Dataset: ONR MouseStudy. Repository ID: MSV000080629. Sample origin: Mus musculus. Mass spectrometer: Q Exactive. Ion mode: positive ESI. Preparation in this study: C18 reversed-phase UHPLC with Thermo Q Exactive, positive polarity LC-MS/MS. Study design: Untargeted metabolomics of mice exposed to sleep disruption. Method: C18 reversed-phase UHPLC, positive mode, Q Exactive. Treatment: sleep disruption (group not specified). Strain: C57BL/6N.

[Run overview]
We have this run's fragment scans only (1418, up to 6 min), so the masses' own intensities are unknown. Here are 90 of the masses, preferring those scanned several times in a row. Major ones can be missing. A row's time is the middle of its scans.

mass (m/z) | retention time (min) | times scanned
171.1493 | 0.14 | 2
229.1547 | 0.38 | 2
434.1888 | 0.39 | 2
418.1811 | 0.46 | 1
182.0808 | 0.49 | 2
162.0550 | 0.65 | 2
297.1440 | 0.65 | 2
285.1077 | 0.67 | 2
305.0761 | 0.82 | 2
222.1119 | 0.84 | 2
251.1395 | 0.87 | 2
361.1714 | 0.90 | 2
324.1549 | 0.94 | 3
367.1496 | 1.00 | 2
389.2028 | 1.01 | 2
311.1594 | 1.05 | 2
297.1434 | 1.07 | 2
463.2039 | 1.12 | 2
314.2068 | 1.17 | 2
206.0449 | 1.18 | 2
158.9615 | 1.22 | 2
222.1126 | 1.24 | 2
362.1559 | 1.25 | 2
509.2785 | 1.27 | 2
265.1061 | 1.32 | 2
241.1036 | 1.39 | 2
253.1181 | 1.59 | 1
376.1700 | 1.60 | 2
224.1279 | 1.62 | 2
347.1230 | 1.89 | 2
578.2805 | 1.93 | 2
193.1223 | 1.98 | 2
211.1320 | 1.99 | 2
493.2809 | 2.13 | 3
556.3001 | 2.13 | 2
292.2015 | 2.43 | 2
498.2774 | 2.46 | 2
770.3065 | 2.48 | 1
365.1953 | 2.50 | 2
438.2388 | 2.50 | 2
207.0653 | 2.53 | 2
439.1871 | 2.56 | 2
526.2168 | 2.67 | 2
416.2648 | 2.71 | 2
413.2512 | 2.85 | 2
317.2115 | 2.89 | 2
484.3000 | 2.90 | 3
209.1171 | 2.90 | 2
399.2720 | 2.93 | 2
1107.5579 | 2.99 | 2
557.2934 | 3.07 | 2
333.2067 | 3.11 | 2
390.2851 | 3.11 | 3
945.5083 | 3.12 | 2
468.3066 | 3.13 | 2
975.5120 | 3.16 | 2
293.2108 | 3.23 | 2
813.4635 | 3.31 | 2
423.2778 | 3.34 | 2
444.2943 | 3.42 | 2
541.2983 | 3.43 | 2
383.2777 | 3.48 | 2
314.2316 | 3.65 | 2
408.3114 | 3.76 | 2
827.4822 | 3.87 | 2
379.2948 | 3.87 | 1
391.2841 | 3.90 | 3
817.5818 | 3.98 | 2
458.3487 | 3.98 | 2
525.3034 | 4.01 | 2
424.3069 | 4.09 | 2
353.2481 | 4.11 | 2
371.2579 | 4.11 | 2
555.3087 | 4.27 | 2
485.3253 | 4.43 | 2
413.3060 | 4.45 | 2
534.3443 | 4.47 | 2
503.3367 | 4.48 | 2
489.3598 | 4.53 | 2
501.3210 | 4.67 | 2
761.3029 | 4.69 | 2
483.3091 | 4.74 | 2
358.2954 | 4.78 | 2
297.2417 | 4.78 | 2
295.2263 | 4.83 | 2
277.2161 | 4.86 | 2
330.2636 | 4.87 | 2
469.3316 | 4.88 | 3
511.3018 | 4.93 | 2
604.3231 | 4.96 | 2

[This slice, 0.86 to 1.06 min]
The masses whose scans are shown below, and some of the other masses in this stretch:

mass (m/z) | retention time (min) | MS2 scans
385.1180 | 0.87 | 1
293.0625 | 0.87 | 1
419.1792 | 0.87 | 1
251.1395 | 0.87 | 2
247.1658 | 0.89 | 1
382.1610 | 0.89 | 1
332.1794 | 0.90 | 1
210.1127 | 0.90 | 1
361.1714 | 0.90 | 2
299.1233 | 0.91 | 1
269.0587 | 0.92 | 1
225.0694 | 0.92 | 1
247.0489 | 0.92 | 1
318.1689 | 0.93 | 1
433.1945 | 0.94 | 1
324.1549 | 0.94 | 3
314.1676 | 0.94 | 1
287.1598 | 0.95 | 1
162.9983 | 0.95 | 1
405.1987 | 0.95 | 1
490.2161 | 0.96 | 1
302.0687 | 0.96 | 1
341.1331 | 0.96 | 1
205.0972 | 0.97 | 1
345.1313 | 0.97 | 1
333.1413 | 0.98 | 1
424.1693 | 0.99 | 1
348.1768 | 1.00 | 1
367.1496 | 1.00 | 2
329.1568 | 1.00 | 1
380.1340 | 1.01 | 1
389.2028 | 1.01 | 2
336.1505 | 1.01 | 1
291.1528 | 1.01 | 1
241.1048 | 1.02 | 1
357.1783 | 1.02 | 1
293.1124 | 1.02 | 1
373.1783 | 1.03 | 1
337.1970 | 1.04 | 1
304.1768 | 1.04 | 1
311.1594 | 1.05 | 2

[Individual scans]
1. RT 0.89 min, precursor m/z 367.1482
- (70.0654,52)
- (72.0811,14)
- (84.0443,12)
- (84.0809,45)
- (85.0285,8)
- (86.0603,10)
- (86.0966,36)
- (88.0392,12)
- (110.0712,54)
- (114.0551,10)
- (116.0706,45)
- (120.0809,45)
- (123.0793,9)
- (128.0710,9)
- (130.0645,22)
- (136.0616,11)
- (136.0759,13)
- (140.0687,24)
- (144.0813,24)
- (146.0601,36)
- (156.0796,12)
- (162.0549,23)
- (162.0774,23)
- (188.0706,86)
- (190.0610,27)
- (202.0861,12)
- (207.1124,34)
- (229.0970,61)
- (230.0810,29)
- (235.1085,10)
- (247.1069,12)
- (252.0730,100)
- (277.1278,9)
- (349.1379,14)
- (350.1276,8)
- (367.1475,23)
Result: C17H23N2O7+; most likely C17H22N2O7 as [M+H]+. No structure assigned. This scan alone may not settle the call.
Peak formulas, by exact mass:
70.0654 C4H8N+
72.0811 C4H10N+
84.0443 C4H6NO+
84.0809 C5H10N+
85.0285 C4H5O2+
86.0603 C4H8NO+
86.0966 C5H12N+
88.0392 C3H6NO2+
114.0551 C5H8NO2+
116.0706 C5H10NO2+
120.0809 C8H10N+
128.0710 C6H10NO2+
130.0645 C9H8N+
136.0759 C8H10NO+
144.0813 C10H10N+
146.0601 C9H8NO+
162.0549 C9H8NO2+
188.0706 C11H10NO2+ (C6H13NO5 lost)
202.0861 C12H12NO2+ (C5H11NO5 lost)
207.1124 C11H15N2O2+ (C6H8O5 lost)
229.0970 C13H13N2O2+ (C4H10O5 lost)
230.0810 C13H12NO3+ (C4H11NO4 lost)
235.1085 C12H15N2O3+ (C5H8O4 lost)
247.1069 C13H15N2O3+ (C4H8O4 lost)
252.0730 C11H12N2O5+•
349.1379 C17H21N2O6+ (H2O lost)
367.1475 C17H23N2O7+ precursor

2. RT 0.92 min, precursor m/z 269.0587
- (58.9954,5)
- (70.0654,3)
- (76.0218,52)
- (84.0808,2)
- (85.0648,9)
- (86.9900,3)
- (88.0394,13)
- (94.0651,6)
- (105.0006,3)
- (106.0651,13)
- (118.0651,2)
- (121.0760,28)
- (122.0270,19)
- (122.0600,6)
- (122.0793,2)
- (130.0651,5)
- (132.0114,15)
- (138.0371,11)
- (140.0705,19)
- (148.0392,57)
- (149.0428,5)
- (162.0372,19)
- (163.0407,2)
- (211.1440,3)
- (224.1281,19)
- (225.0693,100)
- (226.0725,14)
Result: C11H13N2O4S+; most likely C11H12N2O4S as [M+H]+. No structure assigned. Likely class: Carboxylic acids and derivatives.
Peak formulas, by exact mass:
58.9954 C2H3S+
76.0218 C2H6NS+ (C9H7NO4 lost)
85.0648 C5H9O+ (C6H4N2O3S lost)
88.0394 C3H6NO2+ (C8H7NO2S lost)
94.0651 C6H8N+ (C5H5NO4S lost)
106.0651 C7H8N+ (C4H5NO4S lost)
121.0760 C7H9N2+ (C4H4O4S lost)
122.0270 C3H8NO2S+ (C8H5NO2 lost)
122.0600 C7H8NO+ (C4H5NO3S lost)
130.0651 C9H8N+ (C2H5NO4S lost)
132.0114 C4H6NO2S+ (C7H7NO2 lost)
138.0371 C7H8NS+ (C4H5NO4 lost)
140.0705 C7H10NO2+ (C4H3NO2S lost)
148.0392 C8H6NO2+ (C3H7NO2S lost)
162.0372 C9H8NS+ (C2H5NO4 lost)
225.0693 C10H13N2O2S+ (CO2 lost)

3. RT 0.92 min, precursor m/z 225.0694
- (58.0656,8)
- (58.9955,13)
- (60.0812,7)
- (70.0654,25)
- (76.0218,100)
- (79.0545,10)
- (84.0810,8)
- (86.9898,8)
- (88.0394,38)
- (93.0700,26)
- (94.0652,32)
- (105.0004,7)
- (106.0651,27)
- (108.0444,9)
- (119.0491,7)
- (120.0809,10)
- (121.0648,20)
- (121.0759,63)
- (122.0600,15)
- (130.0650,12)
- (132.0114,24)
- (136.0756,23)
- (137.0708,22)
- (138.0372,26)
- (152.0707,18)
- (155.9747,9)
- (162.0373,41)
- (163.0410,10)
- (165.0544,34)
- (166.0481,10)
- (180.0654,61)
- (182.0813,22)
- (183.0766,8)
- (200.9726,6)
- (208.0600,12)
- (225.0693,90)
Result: C10H13N2O2S+; most likely C10H12N2O2S as [M+H]+. No structure assigned.
Chance of each structure for C10H12N2O2S [M+H]+:
Nc1ccccc1C1NC(C(=O)O)CS1 (in silico) 0.12
none of these 0.88
Peak formulas, by exact mass:
58.0656 C3H8N+ (C7H5NO2S lost)
58.9955 C2H3S+ (C8H10N2O2 lost)
70.0654 C4H8N+ (C6H5NO2S lost)
76.0218 C2H6NS+ (C8H7NO2 lost)
79.0545 C6H7+ (C4H6N2O2S lost)
84.0810 C5H10N+ (C5H3NO2S lost)
86.9898 C3H3OS+ (C7H10N2O lost)
88.0394 C3H6NO2+ (C7H7NS lost)
93.0700 C7H9+ (C3H4N2O2S lost)
94.0652 C6H8N+ (C4H5NO2S lost)
105.0004 C3H5O2S+ (C7H8N2 lost)
106.0651 C7H8N+ (C3H5NO2S lost)
108.0444 C6H6NO+ (C4H7NOS lost)
119.0491 C8H7O+ (C2H6N2OS lost)
120.0809 C8H10N+ (C2H3NO2S lost)
121.0648 C8H9O+ (C2H4N2OS lost)
121.0759 C7H9N2+ (C3H4O2S lost)
122.0600 C7H8NO+ (C3H5NOS lost)
130.0650 C9H8N+ (CH5NO2S lost)
132.0114 C4H6NO2S+ (C6H7N lost)
136.0756 C8H10NO+ (C2H3NOS lost)
137.0708 C7H9N2O+ (C3H4OS lost)
138.0372 C7H8NS+ (C3H5NO2 lost)
152.0707 C8H10NO2+ (C2H3NS lost)
162.0373 C9H8NS+ (CH5NO2 lost)
225.0693 C10H13N2O2S+ precursor

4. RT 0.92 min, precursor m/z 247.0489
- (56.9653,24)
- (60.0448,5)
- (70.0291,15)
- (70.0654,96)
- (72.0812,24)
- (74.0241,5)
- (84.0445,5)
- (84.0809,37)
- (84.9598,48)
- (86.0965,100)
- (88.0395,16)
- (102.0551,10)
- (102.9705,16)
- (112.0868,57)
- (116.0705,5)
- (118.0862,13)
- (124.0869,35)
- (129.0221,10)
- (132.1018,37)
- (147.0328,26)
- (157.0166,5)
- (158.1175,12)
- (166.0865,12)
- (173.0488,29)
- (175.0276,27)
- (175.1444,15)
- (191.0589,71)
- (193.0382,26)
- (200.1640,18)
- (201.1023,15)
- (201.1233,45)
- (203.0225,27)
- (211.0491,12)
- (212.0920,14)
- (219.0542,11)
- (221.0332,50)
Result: Mass differences fit CO to 219.0542, C2H2O3 to 173.0488. Fragments with one fitting formula: 124.0869 C6H10N3+, 116.0705 C5H10NO2+, 112.0868 C5H10N3+, 102.0551 C4H8NO2+, 88.0395 C3H6NO2+, 84.0809 C5H10N+, 74.0241 C2H4NO2+, 72.0812 C4H10N+, 70.0654 C4H8N+, 70.0291 C3H4NO+. Possible markers: 84.0809 (lysine or pipecolate immonium), 70.0654 (proline immonium).

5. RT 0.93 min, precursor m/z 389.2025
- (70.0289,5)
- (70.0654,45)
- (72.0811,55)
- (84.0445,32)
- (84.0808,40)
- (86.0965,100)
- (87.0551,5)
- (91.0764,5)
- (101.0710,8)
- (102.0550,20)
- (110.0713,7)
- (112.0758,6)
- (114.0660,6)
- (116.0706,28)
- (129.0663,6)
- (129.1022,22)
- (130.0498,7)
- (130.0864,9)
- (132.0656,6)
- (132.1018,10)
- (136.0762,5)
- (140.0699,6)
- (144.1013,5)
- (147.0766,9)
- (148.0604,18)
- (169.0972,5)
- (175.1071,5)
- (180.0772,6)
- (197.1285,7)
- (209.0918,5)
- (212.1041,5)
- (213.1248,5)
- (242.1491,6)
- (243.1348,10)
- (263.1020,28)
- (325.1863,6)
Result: C16H29N4O7+; most likely C16H28N4O7 as [M+H]+. No structure assigned. This scan alone may not settle the call.
Peak formulas, by exact mass:
70.0289 C3H4NO+
70.0654 C4H8N+
72.0811 C4H10N+
84.0445 C4H6NO+
84.0808 C5H10N+
86.0965 C5H12N+
87.0551 C3H7N2O+
101.0710 C4H9N2O+
102.0550 C4H8NO2+
110.0713 C5H8N3+
112.0758 C6H10NO+
114.0660 C4H8N3O+
116.0706 C5H10NO2+
129.0663 C5H9N2O2+
129.1022 C6H13N2O+
130.0498 C5H8NO3+
130.0864 C6H12NO2+
132.0656 C5H10NO3+
132.1018 C6H14NO2+
136.0762 C8H10NO+
140.0699 C7H10NO2+
144.1013 C7H14NO2+
147.0766 C5H11N2O3+
148.0604 C5H10NO4+
169.0972 C8H13N2O2+
175.1071 C7H15N2O3+
180.0772 C8H10N3O2+
197.1285 C10H17N2O2+ (C6H12N2O5 lost)
209.0918 C10H13N2O3+ (C6H16N2O4 lost)
242.1491 C11H20N3O3+ (C5H9NO4 lost)
243.1348 C11H19N2O4+ (C5H10N2O3 lost)
263.1020 C13H15N2O4+
325.1863 C15H25N4O4+ (CH2O2 + H2O lost)

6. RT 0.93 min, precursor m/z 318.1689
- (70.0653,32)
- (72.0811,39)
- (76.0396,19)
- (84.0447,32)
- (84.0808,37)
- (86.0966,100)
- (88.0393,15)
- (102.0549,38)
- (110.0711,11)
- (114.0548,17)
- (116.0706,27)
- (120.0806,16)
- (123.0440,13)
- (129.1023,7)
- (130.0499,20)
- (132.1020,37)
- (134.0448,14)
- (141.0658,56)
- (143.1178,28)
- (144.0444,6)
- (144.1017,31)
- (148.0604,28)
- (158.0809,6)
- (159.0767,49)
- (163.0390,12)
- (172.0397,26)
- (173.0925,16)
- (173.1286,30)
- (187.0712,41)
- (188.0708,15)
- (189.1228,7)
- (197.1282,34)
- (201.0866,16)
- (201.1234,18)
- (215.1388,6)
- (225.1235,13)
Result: Fragments with one fitting formula: 141.0658 C6H9N2O2+, 130.0499 C5H8NO3+, 120.0806 C8H10N+, 116.0706 C5H10NO2+, 114.0548 C5H8NO2+, 110.0711 C5H8N3+, 102.0549 C4H8NO2+, 88.0393 C3H6NO2+, 86.0966 C5H12N+, 84.0808 C5H10N+, 84.0447 C4H6NO+, 76.0396 C2H6NO2+, 72.0811 C4H10N+, 70.0653 C4H8N+. Possible markers: 120.0806 (phenylalanine immonium), 86.0966 (leucine or isoleucine immonium), 84.0808 (lysine or pipecolate immonium).

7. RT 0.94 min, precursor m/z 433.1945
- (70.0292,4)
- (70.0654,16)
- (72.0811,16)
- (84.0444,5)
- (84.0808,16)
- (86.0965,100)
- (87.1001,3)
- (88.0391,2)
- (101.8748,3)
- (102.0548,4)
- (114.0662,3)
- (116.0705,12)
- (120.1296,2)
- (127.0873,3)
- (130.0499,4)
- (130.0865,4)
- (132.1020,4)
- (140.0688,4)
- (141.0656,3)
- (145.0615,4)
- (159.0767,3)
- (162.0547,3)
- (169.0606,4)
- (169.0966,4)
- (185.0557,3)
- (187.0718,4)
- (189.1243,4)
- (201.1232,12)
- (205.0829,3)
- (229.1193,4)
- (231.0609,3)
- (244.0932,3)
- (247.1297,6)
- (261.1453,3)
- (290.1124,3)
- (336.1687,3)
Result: C17H29N4O9+; most likely C17H28N4O9 as [M+H]+. No structure assigned.
Peak formulas, by exact mass:
70.0654 C4H8N+
72.0811 C4H10N+
84.0444 C4H6NO+
84.0808 C5H10N+
86.0965 C5H12N+
102.0548 C4H8NO2+
116.0705 C5H10NO2+
169.0606 C7H9N2O3+
169.0966 C8H13N2O2+
187.0718 C7H11N2O4+
189.1243 C8H17N2O3+
201.1232 C9H17N2O3+
247.1297 C10H19N2O5+ (C7H10N2O4 lost)

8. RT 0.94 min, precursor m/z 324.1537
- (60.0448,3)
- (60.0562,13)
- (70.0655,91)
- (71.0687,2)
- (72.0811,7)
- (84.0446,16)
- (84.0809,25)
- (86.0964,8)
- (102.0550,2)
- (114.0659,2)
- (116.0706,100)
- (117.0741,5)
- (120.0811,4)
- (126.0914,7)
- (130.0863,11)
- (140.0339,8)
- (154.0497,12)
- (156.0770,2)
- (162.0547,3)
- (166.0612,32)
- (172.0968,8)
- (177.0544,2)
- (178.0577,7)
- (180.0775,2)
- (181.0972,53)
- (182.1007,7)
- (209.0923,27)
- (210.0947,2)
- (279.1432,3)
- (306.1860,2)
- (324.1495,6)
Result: C15H22N3O5+; most likely C15H21N3O5 as [M+H]+. No structure assigned.
Chance of each structure for C15H21N3O5 [M+H]+:
O=C1CCC(C(=O)N2CCCC2C(=O)N2CCCC2C(=O)O)N1 (in silico) 0.17
none of these 0.83
Peak formulas, by exact mass:
70.0655 C4H8N+
72.0811 C4H10N+
84.0446 C4H6NO+
84.0809 C5H10N+
86.0964 C5H12N+
116.0706 C5H10NO2+
120.0811 C8H10N+
126.0914 C7H12NO+ (C8H10N2O4 lost)
130.0863 C6H12NO2+ (C9H10N2O3 lost)
140.0339 C6H6NO3+ (C9H16N2O2 lost)
154.0497 C7H8NO3+ (C8H14N2O2 lost)
166.0612 C7H8N3O2+ (C8H14O3 lost)
172.0968 C8H14NO3+ (C7H8N2O2 lost)
181.0972 C9H13N2O2+ (C6H9NO3 lost)
209.0923 C10H13N2O3+ (C5H9NO2 lost)

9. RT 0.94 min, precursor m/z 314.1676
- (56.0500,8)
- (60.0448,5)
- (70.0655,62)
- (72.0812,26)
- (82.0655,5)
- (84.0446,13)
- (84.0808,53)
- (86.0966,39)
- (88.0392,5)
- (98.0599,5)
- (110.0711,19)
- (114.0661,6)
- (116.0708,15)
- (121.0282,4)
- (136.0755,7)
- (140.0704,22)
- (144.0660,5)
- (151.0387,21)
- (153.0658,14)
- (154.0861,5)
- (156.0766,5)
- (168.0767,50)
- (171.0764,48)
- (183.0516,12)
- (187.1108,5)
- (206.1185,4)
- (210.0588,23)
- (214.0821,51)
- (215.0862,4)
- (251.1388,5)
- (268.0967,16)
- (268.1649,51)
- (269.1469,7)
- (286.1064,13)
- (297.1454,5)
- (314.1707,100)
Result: Mass differences fit CH3NO to 269.1469. Fragments with one fitting formula: 144.0660 C6H10NO3+, 116.0708 C5H10NO2+, 110.0711 C5H8N3+, 88.0392 C3H6NO2+, 86.0966 C5H12N+, 84.0808 C5H10N+, 84.0446 C4H6NO+, 82.0655 C5H8N+, 72.0812 C4H10N+, 70.0655 C4H8N+, 60.0448 C2H6NO+, 56.0500 C3H6N+. Possible markers: 110.0711 (histidine immonium), 86.0966 (leucine or isoleucine immonium), 84.0808 (lysine or pipecolate immonium).

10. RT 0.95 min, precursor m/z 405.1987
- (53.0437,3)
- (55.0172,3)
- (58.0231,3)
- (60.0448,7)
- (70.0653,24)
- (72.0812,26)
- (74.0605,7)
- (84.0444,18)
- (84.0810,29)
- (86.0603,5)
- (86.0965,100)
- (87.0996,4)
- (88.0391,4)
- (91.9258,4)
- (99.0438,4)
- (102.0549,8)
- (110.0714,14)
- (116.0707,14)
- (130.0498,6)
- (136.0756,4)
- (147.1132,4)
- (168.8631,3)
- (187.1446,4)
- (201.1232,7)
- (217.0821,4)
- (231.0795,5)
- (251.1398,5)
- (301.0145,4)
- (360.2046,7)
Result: C16H29N4O8+; most likely C16H28N4O8 as [M+H]+. No structure assigned.
Peak formulas, by exact mass:
60.0448 C2H6NO+
70.0653 C4H8N+
72.0812 C4H10N+
74.0605 C3H8NO+
84.0444 C4H6NO+
84.0810 C5H10N+
86.0603 C4H8NO+
86.0965 C5H12N+
88.0391 C3H6NO2+
99.0438 C5H7O2+
102.0549 C4H8NO2+
110.0714 C5H8N3+
116.0707 C5H10NO2+
130.0498 C5H8NO3+
136.0756 C8H10NO+
147.1132 C6H15N2O2+
201.1232 C9H17N2O3+
217.0821 C8H13N2O5+ (C8H16N2O3 lost)
251.1398 C13H19N2O3+ (C3H10N2O5 lost)

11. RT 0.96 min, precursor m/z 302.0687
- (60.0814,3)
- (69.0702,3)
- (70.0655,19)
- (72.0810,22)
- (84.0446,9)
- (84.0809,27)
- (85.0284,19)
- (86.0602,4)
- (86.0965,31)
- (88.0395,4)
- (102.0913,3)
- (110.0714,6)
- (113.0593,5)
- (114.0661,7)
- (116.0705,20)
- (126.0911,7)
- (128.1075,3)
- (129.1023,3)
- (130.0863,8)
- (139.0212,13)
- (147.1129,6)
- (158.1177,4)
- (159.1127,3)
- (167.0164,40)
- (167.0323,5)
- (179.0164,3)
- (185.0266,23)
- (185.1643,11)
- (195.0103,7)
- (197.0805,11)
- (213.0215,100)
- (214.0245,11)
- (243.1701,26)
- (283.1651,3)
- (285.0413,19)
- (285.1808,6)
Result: Level 4: C12H16NO6S+.
Peak formulas, by exact mass:
85.0284 C4H5O2+
113.0593 C6H9O2+ (C6H7NO4S lost)
139.0212 C7H7OS+ (C5H9NO5 lost)
167.0164 C8H7O2S+ (C4H9NO4 lost)
185.0266 C8H9O3S+ (C4H7NO3 lost)
195.0103 C9H7O3S+ (C3H9NO3 lost)
197.0805 C10H13O4+ (C2H3NO2S lost)
213.0215 C9H9O4S+ (C3H7NO2 lost)
285.0413 C12H13O6S+ (NH3 lost)

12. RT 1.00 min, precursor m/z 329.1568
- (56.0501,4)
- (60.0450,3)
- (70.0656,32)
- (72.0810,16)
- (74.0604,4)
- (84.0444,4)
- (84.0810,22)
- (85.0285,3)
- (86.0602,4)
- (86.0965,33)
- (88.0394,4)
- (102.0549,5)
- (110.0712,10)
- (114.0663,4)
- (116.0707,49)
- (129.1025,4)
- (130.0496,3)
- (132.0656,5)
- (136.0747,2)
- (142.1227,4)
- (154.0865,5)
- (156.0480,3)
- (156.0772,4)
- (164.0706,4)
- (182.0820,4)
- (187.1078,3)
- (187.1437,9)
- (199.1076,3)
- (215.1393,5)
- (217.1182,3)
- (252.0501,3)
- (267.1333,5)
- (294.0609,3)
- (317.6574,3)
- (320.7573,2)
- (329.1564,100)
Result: Fragments with one fitting formula: 154.0865 C8H12NO2+, 132.0656 C5H10NO3+, 130.0496 C5H8NO3+, 129.1025 C6H13N2O+, 116.0707 C5H10NO2+, 102.0549 C4H8NO2+, 88.0394 C3H6NO2+, 86.0965 C5H12N+, 86.0602 C4H8NO+, 85.0285 C4H5O2+, 84.0810 C5H10N+, 84.0444 C4H6NO+, 74.0604 C3H8NO+, 72.0810 C4H10N+, 70.0656 C4H8N+, 60.0450 C2H6NO+, 56.0501 C3H6N+. Possible markers: 86.0965 (leucine or isoleucine immonium), 84.0810 (lysine or pipecolate immonium), 70.0656 (proline immonium). Tentative formulas, best first: C12H21N6O5+, score 0.17.

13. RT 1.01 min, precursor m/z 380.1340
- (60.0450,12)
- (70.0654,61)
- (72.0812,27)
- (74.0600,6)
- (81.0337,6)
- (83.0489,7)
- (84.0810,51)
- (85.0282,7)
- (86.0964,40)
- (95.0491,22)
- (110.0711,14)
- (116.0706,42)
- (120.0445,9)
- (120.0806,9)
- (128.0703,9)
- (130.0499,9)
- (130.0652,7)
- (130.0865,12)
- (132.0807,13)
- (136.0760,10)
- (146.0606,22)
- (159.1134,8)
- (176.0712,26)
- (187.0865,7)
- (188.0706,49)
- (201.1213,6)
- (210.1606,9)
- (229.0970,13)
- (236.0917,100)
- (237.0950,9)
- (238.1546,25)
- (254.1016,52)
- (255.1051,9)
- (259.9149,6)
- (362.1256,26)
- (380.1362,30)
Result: Ion formula probably C18H22NO8+. This scan alone may not settle the call.
Peak formulas, by exact mass:
60.0450 C2H6NO+
70.0654 C4H8N+
72.0812 C4H10N+
74.0600 C3H8NO+
81.0337 C5H5O+
83.0489 C5H7O+
84.0810 C5H10N+
85.0282 C4H5O2+
86.0964 C5H12N+
95.0491 C6H7O+
116.0706 C5H10NO2+
120.0445 C7H6NO+
120.0806 C8H10N+
128.0703 C6H10NO2+
130.0499 C5H8NO3+
130.0652 C9H8N+
130.0865 C6H12NO2+
132.0807 C9H10N+
136.0760 C8H10NO+
146.0606 C9H8NO+
176.0712 C10H10NO2+
188.0706 C11H10NO2+ (C7H12O6 lost)
236.0917 C12H14NO4+ (C6H8O4 lost)
254.1016 C12H16NO5+ (C6H6O3 lost)
362.1256 C18H20NO7+ (H2O lost)
380.1362 C18H22NO8+ precursor

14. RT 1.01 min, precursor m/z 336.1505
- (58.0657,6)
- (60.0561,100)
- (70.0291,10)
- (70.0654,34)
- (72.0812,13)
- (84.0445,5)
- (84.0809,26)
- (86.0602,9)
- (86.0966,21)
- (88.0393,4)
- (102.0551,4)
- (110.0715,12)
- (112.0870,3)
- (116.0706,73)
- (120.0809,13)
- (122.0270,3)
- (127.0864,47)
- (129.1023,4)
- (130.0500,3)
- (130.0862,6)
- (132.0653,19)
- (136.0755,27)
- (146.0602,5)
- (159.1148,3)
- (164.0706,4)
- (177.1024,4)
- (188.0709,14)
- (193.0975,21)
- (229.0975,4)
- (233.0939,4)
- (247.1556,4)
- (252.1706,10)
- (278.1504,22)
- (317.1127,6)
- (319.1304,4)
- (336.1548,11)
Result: Fragments with one fitting formula: 132.0653 C5H10NO3+, 120.0809 C8H10N+, 116.0706 C5H10NO2+, 86.0966 C5H12N+, 86.0602 C4H8NO+, 84.0809 C5H10N+, 84.0445 C4H6NO+, 72.0812 C4H10N+, 70.0654 C4H8N+, 70.0291 C3H4NO+, 58.0657 C3H8N+. Possible markers: 86.0966 (leucine or isoleucine immonium), 84.0809 (lysine or pipecolate immonium), 70.0654 (proline immonium).

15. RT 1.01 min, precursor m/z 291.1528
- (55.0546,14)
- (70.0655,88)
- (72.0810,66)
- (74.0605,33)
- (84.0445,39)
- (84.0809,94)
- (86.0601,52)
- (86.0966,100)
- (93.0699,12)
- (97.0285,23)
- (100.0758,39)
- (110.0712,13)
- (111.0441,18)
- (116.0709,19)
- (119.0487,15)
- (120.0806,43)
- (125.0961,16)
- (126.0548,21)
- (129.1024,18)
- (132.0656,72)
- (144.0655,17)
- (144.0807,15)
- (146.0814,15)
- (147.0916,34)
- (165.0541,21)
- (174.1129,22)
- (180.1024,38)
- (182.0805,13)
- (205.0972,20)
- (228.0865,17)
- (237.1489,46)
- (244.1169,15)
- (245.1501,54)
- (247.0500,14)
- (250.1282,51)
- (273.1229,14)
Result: Fragments with one fitting formula: 147.0916 C9H11N2+, 144.0807 C10H10N+, 120.0806 C8H10N+, 110.0712 C5H8N3+, 93.0699 C7H9+, 86.0966 C5H12N+, 86.0601 C4H8NO+, 84.0809 C5H10N+, 84.0445 C4H6NO+, 74.0605 C3H8NO+, 72.0810 C4H10N+, 70.0655 C4H8N+, 55.0546 C4H7+. Possible markers: 120.0806 (phenylalanine immonium), 86.0966 (leucine or isoleucine immonium), 84.0809 (lysine or pipecolate immonium).

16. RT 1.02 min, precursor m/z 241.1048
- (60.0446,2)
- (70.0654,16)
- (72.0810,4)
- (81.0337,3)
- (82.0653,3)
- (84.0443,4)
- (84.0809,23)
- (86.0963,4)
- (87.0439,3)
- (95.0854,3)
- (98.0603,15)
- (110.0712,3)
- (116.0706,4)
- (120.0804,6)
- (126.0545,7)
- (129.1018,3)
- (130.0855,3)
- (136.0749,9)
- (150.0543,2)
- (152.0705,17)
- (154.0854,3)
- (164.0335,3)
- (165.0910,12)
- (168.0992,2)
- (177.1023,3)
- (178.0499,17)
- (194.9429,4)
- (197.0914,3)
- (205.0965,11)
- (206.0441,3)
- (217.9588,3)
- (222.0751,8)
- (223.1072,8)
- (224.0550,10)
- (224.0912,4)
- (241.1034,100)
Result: Fragments with one fitting formula: 120.0804 C8H10N+, 116.0706 C5H10NO2+, 110.0712 C5H8N3+, 98.0603 C5H8NO+, 95.0854 C7H11+, 87.0439 C4H7O2+, 86.0963 C5H12N+, 84.0809 C5H10N+, 84.0443 C4H6NO+, 82.0653 C5H8N+, 72.0810 C4H10N+, 70.0654 C4H8N+, 60.0446 C2H6NO+. Possible markers: 120.0804 (phenylalanine immonium), 86.0963 (leucine or isoleucine immonium), 84.0809 (lysine or pipecolate immonium).

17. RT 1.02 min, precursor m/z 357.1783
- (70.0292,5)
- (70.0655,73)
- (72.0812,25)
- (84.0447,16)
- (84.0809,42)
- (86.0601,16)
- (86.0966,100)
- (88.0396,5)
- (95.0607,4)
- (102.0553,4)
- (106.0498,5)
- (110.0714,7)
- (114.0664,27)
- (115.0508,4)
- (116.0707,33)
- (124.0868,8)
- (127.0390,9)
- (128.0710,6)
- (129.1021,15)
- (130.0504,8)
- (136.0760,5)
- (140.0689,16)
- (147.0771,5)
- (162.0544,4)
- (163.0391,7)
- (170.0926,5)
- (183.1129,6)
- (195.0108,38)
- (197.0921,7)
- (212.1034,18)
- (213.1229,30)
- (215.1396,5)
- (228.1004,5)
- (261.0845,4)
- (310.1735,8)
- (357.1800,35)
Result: Ion formula probably C15H25N4O6+. This ion alone may not settle the call.
Peak formulas, by exact mass:
70.0292 C3H4NO+
70.0655 C4H8N+
72.0812 C4H10N+
84.0447 C4H6NO+
84.0809 C5H10N+
86.0601 C4H8NO+
86.0966 C5H12N+
88.0396 C3H6NO2+
95.0607 C5H7N2+
102.0553 C4H8NO2+
106.0498 C3H8NO3+
110.0714 C5H8N3+
114.0664 C4H8N3O+
115.0508 C4H7N2O2+
116.0707 C5H10NO2+
124.0868 C6H10N3+
127.0390 C6H7O3+
128.0710 C6H10NO2+
129.1021 C6H13N2O+
130.0504 C5H8NO3+
136.0760 C8H10NO+
140.0689 C5H8N4O+•
147.0771 C5H11N2O3+
162.0544 C9H8NO2+ (C6H17N3O4 lost)
163.0391 C9H7O3+ (C6H18N4O3 lost)
170.0926 C7H12N3O2+ (C8H13NO4 lost)
183.1129 C9H15N2O2+ (C6H10N2O4 lost)
197.0921 C9H13N2O3+ (C6H12N2O3 lost)
212.1034 C9H14N3O3+ (C6H11NO3 lost)
213.1229 C10H17N2O3+ (C5H8N2O3 lost)
215.1396 C10H19N2O3+ (C5H6N2O3 lost)
261.0845 C8H13N4O6+ (C7H12 lost)
357.1800 C15H25N4O6+ precursor

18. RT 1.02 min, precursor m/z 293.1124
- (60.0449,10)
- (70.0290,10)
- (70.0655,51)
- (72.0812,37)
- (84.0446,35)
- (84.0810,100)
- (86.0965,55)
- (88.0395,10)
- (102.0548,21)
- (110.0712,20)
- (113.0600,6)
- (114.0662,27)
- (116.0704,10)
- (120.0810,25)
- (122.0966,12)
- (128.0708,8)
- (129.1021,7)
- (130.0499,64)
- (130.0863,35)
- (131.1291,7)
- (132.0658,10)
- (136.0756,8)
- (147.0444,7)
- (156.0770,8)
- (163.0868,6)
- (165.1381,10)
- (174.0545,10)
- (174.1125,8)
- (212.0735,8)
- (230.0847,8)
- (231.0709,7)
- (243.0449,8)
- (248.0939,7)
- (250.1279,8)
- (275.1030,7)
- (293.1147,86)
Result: Ion formula probably C14H17N2O5+.
Peak formulas, by exact mass:
60.0449 C2H6NO+
70.0290 C3H4NO+
70.0655 C4H8N+
72.0812 C4H10N+
84.0446 C4H6NO+
84.0810 C5H10N+
86.0965 C5H12N+
88.0395 C3H6NO2+
102.0548 C4H8NO2+ (C10H9NO3 lost)
113.0600 C6H9O2+ (C8H8N2O3 lost)
116.0704 C5H10NO2+ (C9H7NO3 lost)
120.0810 C8H10N+ (C6H7NO5 lost)
122.0966 C8H12N+ (C6H5NO5 lost)
128.0708 C6H10NO2+ (C8H7NO3 lost)
129.1021 C6H13N2O+ (C8H4O4 lost)
130.0499 C5H8NO3+ (C9H9NO2 lost)
130.0863 C6H12NO2+ (C8H5NO3 lost)
132.0658 C5H10NO3+ (C9H7NO2 lost)
136.0756 C8H10NO+ (C6H7NO4 lost)
147.0444 C9H7O2+ (C5H10N2O3 lost)
163.0868 C9H11N2O+ (C5H6O4 lost)
174.0545 C10H8NO2+ (C4H9NO3 lost)
275.1030 C14H15N2O4+ (H2O lost)
293.1147 C14H17N2O5+ precursor

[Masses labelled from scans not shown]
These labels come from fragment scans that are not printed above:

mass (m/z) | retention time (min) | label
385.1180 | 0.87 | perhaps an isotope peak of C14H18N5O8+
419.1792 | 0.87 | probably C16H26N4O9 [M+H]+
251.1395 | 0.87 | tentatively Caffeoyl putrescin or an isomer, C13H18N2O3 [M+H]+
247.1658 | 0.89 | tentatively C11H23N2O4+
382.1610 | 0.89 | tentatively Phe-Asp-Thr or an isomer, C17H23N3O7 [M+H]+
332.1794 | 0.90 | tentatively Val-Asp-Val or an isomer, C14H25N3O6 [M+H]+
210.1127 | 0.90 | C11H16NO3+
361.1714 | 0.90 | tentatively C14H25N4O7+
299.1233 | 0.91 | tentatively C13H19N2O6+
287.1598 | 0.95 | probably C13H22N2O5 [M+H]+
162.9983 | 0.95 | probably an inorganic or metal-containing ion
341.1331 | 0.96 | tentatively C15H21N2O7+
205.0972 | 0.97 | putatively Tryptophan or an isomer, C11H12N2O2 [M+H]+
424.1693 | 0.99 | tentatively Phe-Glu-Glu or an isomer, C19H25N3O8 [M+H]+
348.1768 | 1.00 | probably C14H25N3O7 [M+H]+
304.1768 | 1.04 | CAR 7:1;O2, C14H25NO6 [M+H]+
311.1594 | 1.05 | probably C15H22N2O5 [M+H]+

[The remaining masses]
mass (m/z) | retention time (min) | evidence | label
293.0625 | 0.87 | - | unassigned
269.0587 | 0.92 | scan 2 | probably C11H12N2O4S [M+H]+
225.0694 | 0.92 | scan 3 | probably C10H12N2O2S [M+H]+
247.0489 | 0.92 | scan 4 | unassigned
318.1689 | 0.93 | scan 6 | unassigned
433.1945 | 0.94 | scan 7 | probably C17H28N4O9 [M+H]+
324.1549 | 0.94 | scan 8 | probably C15H21N3O5 [M+H]+
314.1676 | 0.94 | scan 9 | unassigned
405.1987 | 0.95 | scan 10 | probably C16H28N4O8 [M+H]+
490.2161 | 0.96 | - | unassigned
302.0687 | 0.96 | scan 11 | C12H16NO6S+
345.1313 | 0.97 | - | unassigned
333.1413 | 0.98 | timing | probably [M+Na]+ of the molecule that gives 311.1594 (C15H22N2O5)
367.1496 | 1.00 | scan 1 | probably C17H22N2O7 [M+H]+
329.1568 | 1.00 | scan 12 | unassigned
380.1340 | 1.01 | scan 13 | tentatively C18H22NO8+
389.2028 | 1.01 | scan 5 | probably C16H28N4O7 [M+H]+
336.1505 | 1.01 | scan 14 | unassigned
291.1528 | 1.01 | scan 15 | unassigned
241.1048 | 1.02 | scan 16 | unassigned
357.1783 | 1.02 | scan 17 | tentatively C15H25N4O6+
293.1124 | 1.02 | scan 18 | tentatively C14H17N2O5+
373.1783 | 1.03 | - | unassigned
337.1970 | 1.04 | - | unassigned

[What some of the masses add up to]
- At 1.05 min, 2 masses probably come from one molecule, C15H22N2O5: 311.1594 [M+H]+ and 333.1413 [M+Na]+.